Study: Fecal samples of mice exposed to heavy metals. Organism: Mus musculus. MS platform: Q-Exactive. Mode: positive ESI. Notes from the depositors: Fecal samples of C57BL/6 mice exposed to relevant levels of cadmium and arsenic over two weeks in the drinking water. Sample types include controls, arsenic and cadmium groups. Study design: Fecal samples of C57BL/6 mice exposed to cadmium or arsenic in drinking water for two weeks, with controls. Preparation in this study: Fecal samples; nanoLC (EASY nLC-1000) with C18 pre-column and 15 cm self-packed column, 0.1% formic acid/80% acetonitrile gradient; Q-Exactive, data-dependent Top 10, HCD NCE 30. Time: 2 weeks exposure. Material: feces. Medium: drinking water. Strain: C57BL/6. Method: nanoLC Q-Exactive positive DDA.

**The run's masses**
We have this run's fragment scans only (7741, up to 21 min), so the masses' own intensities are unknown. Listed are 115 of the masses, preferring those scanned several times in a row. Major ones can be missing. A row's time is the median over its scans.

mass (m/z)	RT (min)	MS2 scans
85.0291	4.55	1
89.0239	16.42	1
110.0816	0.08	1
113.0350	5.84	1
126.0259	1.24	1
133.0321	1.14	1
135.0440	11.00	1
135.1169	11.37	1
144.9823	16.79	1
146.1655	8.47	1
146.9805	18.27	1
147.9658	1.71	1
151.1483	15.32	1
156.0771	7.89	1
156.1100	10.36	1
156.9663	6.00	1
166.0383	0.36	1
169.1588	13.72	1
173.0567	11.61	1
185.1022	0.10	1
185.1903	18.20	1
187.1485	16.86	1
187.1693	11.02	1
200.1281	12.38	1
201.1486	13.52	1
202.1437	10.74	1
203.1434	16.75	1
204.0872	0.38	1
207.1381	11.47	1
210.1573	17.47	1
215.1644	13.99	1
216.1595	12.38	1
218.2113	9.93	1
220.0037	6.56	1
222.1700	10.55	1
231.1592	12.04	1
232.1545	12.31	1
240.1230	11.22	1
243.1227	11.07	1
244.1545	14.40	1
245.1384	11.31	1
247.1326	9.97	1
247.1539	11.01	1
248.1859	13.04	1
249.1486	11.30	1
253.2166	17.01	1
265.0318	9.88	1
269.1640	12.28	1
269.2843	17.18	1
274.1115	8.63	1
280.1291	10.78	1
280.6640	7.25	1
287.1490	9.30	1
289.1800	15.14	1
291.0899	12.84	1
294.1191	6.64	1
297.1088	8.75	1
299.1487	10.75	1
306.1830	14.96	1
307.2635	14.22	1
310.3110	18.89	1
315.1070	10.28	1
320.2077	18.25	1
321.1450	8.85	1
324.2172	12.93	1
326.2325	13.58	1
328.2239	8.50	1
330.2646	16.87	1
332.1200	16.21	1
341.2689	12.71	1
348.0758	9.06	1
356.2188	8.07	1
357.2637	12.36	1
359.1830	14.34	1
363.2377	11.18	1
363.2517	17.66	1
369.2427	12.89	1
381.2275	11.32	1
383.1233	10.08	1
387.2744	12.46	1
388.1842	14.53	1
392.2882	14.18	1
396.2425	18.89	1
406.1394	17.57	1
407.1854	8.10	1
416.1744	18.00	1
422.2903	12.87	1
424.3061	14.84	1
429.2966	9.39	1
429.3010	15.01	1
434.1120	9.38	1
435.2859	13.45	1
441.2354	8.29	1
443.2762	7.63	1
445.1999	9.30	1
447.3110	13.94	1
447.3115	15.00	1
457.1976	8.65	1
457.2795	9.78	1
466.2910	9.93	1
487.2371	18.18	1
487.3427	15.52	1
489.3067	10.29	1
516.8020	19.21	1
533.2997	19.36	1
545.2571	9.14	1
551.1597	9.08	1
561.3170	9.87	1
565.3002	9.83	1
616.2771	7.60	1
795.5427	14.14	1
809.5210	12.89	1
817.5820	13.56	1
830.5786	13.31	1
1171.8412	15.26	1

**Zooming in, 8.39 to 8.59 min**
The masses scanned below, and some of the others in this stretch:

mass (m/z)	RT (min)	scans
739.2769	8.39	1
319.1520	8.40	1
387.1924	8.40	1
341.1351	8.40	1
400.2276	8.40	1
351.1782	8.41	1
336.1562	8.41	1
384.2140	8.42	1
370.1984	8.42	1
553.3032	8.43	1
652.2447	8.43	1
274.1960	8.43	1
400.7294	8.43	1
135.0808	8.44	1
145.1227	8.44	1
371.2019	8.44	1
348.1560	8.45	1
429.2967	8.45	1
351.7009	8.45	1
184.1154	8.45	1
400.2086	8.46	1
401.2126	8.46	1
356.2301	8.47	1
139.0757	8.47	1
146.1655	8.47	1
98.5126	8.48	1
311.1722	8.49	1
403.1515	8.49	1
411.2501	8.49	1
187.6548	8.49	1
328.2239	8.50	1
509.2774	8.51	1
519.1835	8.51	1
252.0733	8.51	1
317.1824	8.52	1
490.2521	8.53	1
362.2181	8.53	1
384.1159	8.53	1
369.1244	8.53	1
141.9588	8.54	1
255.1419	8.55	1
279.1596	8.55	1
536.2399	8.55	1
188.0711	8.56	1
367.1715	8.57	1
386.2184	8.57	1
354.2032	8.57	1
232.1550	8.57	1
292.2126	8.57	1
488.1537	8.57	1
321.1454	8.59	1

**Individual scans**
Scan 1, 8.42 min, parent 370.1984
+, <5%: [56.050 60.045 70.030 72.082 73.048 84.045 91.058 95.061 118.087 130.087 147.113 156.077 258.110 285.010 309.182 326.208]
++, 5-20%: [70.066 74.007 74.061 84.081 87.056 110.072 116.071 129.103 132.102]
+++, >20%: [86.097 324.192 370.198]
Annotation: Mass differences fit CO2 to 326.208, CH2O2 to 324.192. Tentative composition C17H28N3O6+. This ion alone may not settle the call.

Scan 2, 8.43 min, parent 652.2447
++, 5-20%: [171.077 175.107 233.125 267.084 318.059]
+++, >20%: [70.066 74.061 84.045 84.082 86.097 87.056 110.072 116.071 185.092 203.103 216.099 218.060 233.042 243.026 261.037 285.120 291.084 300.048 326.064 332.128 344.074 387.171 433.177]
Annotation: Small ions: 87.056 C3H7N2O+, 86.097 C5H12N+, 84.082 C5H10N+, 74.061 C3H8NO+, 70.066 C4H8N+. Possible markers: 84.082 (lysine or pipecolate immonium), 70.066 (proline immonium). Formula: undetermined. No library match.

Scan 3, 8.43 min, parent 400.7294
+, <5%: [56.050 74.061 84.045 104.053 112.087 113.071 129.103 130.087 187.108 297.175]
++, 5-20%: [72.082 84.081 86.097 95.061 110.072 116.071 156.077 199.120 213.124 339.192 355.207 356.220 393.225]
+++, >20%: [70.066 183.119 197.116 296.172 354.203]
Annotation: Small ions: 156.077 C6H10N3O2+, 116.071 C5H10NO2+, 86.097 C5H12N+, 84.081 C5H10N+, 70.066 C4H8N+. Possible markers: 70.066 (proline immonium). Formula: undetermined. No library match.

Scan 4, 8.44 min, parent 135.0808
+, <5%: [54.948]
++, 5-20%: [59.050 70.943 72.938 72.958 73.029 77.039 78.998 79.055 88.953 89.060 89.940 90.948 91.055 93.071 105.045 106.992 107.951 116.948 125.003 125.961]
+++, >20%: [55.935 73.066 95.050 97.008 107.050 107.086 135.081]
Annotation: Mass differences fit CO to 107.086, C2H4 to 107.050. Composition C9H11O+; not identified further.

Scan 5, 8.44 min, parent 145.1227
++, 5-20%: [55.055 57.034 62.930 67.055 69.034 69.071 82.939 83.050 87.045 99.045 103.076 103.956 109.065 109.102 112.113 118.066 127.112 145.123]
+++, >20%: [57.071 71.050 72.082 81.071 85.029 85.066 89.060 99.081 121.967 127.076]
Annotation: Mass differences fit H2O to 127.112, C3H6 to 103.076, C2H6O to 99.081, C4H8 to 89.060. Peaks explained: 99.081 C6H11O+, 85.066 C5H9O+, 81.071 C6H9+, 71.050 C4H7O+, 57.071 C4H9+, 57.034 C3H5O+. C8H17O2+; most likely C8H16O2 as [M+H]+. No structure assigned. Much of the strong signal is not assigned to this ion.

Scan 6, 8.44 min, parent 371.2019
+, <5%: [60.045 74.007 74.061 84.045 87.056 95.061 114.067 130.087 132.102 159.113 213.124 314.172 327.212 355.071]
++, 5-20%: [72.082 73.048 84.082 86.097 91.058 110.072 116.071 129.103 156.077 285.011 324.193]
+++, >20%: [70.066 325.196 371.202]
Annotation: Mass differences fit CO2 to 327.212, CH2O2 to 325.196. Small ions: 116.071 C5H10NO2+, 86.097 C5H12N+, 84.082 C5H10N+, 72.082 C4H10N+, 70.066 C4H8N+. Possible markers: 86.097 (leucine or isoleucine immonium), 84.082 (lysine or pipecolate immonium), 70.066 (proline immonium). Formula: undetermined. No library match.

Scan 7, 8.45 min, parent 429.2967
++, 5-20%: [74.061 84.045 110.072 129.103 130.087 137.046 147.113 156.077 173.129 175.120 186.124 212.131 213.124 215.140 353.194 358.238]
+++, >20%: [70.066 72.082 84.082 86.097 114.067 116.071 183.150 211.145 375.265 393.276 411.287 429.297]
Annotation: Mass differences fit H2O to 411.287, 2 H2O to 393.276, 3 H2O to 375.265. C22H41N2O6+; most likely C22H40N2O6 as [M+H]+. No structure assigned.

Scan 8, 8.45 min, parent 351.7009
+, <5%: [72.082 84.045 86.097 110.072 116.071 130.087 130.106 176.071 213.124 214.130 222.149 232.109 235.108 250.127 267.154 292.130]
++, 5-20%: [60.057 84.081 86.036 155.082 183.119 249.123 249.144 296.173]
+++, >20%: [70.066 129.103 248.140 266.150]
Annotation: Small ions: 84.081 C5H10N+, 70.066 C4H8N+. Possible markers: 70.066 (proline immonium). Formula: undetermined. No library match.

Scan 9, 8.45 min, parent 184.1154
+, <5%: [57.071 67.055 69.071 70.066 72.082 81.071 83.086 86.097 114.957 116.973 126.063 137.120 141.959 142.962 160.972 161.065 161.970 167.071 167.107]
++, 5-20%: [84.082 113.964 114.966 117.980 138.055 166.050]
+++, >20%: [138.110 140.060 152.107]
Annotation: Mass differences fit CH2O2 to 138.110. Small ions: 84.082 C5H10N+. Possible markers: 84.082 (lysine or pipecolate immonium). Formula: undetermined. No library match.

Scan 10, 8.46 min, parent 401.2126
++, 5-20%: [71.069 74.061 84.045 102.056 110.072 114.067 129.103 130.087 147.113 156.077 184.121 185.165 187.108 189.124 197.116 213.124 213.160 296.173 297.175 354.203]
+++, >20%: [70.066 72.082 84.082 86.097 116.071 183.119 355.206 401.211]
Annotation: Small ions: 116.071 C5H10NO2+, 86.097 C5H12N+, 84.082 C5H10N+, 72.082 C4H10N+, 70.066 C4H8N+. Possible markers: 86.097 (leucine or isoleucine immonium), 84.082 (lysine or pipecolate immonium), 70.066 (proline immonium). Formula: undetermined. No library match.

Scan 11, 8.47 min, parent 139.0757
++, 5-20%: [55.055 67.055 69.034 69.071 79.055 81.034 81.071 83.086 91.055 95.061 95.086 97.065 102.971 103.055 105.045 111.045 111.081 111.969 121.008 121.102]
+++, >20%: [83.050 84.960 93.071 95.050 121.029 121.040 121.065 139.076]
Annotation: Mass differences fit H2O to 121.065, C2H2O to 97.065, CO2 to 95.086, CH2O2 to 93.071. Assigned ions: 121.065 C8H9O+, 97.065 C6H9O+, 95.050 C6H7O+, 93.071 C7H9+, 83.050 C5H7O+, 69.071 C5H9+. C8H11O2+; most likely C8H10O2 as [M+H]+. No structure assigned.
Candidates for C8H10O2 [M+H]+, with the chance of each:
12% 2-Phenoxyethanol, OCCOc1ccccc1
8% 4-Hydroxyphenylethanol, OCCc1ccc(O)cc1
80% something else

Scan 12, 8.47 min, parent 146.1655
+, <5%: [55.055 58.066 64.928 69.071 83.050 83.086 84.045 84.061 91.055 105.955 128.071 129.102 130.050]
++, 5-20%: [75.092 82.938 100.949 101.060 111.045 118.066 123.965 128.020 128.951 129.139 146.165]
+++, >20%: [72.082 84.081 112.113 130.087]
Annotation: Mass differences fit NH3 to 129.139. Composition C7H20N3+; not identified further. Much of the strong signal is not assigned to this ion.

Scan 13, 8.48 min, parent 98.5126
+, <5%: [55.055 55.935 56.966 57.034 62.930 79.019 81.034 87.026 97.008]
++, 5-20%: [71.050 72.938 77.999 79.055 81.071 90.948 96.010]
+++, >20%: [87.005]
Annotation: Formula: undetermined. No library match.

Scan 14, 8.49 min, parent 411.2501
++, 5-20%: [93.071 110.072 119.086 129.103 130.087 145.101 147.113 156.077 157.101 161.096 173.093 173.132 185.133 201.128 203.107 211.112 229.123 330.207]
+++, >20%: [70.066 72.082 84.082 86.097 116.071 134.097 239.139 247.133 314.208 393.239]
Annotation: Mass differences fit H2O to 393.239. Small ions: 116.071 C5H10NO2+, 86.097 C5H12N+, 84.082 C5H10N+, 72.082 C4H10N+, 70.066 C4H8N+. Possible markers: 86.097 (leucine or isoleucine immonium), 84.082 (lysine or pipecolate immonium), 70.066 (proline immonium). Formula: undetermined. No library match.

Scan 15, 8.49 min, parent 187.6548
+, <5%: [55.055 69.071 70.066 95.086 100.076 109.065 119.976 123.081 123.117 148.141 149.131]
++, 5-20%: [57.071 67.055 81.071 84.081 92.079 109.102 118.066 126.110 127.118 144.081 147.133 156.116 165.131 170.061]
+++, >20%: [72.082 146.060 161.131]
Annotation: Formula: undetermined. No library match.

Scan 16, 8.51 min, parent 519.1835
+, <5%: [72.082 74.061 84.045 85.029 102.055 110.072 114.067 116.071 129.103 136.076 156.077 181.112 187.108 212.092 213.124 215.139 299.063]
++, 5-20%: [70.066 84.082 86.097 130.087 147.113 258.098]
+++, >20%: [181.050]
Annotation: Small ions: 147.113 C6H15N2O2+, 86.097 C5H12N+, 84.082 C5H10N+, 70.066 C4H8N+. Formula: undetermined. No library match.

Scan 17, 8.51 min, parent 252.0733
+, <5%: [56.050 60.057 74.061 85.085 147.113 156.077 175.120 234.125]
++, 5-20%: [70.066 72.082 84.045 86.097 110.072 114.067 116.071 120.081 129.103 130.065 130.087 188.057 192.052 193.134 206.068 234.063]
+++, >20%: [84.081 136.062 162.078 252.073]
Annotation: Mass differences fit H2O to 234.063, CH2O2 to 206.068, C2H4O2 to 192.052, CH2O2 + H2O to 188.057. Composition C9H10N5O4+; not identified further. Likely class: Carboxylic acids and derivatives.

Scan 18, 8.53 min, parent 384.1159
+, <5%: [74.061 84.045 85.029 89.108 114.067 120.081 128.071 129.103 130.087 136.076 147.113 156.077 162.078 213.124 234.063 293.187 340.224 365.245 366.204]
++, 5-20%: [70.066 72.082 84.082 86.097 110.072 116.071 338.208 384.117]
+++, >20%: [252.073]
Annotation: Mass differences fit C5H8O4 to 252.073. Fragment formulas: 116.071 C5H10NO2+, 110.072 C5H8N3+, 86.097 C5H12N+, 84.082 C5H10N+, 72.082 C4H10N+, 70.066 C4H8N+. [M+H]+ of C14H17N5O8; best candidate, uncertain: S-N6-succinyladenosine, O=C(O)CC(Nc1ncnc2c1ncn2C1OC(CO)C(O)C1O)C(=O)O.
Candidates for C14H17N5O8 [M+H]+, with the chance of each:
66% S-N6-succinyladenosine, O=C(O)CC(Nc1ncnc2c1ncn2C1OC(CO)C(O)C1O)C(=O)O
34% something else

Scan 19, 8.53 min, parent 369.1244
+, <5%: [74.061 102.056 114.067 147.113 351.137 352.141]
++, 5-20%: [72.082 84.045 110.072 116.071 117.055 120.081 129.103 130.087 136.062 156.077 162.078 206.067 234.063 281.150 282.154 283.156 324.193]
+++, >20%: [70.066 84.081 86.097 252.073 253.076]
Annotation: Small ions: 116.071 C5H10NO2+, 86.097 C5H12N+, 84.081 C5H10N+, 72.082 C4H10N+, 70.066 C4H8N+. Possible markers: 86.097 (leucine or isoleucine immonium), 84.081 (lysine or pipecolate immonium), 70.066 (proline immonium). Formula: undetermined. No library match.

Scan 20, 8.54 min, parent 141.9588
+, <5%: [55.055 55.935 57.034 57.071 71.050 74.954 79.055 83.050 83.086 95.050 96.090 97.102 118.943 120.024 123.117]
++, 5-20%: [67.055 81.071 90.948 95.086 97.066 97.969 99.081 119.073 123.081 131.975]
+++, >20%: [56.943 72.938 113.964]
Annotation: Probably not a sample metabolite as such: iron adduct ion, FeC3H4NO2+.

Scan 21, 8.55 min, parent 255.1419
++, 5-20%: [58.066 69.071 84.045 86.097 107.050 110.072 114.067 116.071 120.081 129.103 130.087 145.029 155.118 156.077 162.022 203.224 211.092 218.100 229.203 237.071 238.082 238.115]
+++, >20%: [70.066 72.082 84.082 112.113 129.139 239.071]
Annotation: Mass differences fit NH3 to 238.115. Small ions: 129.139 C7H17N2+, 116.071 C5H10NO2+, 84.082 C5H10N+, 72.082 C4H10N+, 70.066 C4H8N+. Possible markers: 84.082 (lysine or pipecolate immonium), 70.066 (proline immonium). Formula: undetermined. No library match.

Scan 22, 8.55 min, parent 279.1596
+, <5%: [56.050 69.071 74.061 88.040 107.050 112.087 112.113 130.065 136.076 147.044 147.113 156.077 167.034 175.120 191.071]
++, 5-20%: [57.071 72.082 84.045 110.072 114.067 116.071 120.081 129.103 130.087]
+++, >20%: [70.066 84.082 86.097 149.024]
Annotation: Small ions: 116.071 C5H10NO2+, 86.097 C5H12N+, 84.082 C5H10N+, 70.066 C4H8N+, 57.071 C4H9+. Possible markers: 86.097 (leucine or isoleucine immonium), 84.082 (lysine or pipecolate immonium), 70.066 (proline immonium). Formula: undetermined. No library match.

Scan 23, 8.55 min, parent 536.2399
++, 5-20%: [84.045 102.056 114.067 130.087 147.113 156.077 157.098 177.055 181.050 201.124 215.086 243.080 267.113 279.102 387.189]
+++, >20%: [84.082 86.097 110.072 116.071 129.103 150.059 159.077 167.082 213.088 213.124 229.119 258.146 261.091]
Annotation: Small ions: 159.077 C6H11N2O3+, 116.071 C5H10NO2+, 86.097 C5H12N+, 84.082 C5H10N+, 84.045 C4H6NO+. Possible markers: 86.097 (leucine or isoleucine immonium), 84.082 (lysine or pipecolate immonium). Formula: undetermined. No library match.

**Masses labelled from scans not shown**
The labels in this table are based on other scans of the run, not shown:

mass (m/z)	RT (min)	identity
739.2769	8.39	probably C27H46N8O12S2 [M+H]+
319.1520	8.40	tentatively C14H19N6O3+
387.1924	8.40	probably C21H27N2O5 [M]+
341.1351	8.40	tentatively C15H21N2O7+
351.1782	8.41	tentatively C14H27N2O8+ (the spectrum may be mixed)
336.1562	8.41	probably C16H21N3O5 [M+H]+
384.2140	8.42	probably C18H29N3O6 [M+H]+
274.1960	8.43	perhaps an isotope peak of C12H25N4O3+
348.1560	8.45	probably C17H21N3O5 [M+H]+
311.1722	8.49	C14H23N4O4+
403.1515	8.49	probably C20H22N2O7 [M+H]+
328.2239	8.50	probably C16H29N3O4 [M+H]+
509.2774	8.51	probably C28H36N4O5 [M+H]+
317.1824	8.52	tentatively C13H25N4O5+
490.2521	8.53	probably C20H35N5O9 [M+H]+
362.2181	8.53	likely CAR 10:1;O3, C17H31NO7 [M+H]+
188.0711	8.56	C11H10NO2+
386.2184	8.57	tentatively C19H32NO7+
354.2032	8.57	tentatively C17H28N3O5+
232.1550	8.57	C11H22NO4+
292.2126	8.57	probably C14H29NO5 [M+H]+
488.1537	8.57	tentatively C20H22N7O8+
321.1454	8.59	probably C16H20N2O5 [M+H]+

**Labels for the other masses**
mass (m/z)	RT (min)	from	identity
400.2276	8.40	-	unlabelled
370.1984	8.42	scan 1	tentatively C17H28N3O6+
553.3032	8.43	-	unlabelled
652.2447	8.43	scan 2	unlabelled
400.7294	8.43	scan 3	unlabelled
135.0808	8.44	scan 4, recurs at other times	probably C9H11O+ (perhaps background, or a peak's tail)
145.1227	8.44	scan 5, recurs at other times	probably C8H16O2 [M+H]+ (the spectrum may be mixed) (perhaps background, or a peak's tail)
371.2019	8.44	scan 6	unlabelled
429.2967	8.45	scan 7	probably C22H40N2O6 [M+H]+
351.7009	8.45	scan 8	unlabelled
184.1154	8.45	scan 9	unlabelled
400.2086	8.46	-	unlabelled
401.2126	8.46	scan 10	unlabelled
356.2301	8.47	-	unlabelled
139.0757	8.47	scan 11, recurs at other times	probably C8H10O2 [M+H]+ (perhaps background, or a peak's tail)
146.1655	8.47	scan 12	probably C7H20N3+ (the spectrum may be mixed)
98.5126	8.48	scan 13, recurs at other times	unlabelled (perhaps background, or a peak's tail)
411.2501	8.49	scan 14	unlabelled
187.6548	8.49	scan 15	unlabelled
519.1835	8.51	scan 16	unlabelled
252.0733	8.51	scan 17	C9H10N5O4+
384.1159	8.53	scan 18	tentatively S-N6-succinyladenosine, C14H17N5O8 [M+H]+
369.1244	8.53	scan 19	unlabelled
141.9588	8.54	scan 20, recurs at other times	probably an iron adduct ion (perhaps background, or a peak's tail)
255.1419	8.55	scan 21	unlabelled
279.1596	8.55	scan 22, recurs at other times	unlabelled (perhaps background, or a peak's tail)
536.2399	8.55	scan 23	unlabelled
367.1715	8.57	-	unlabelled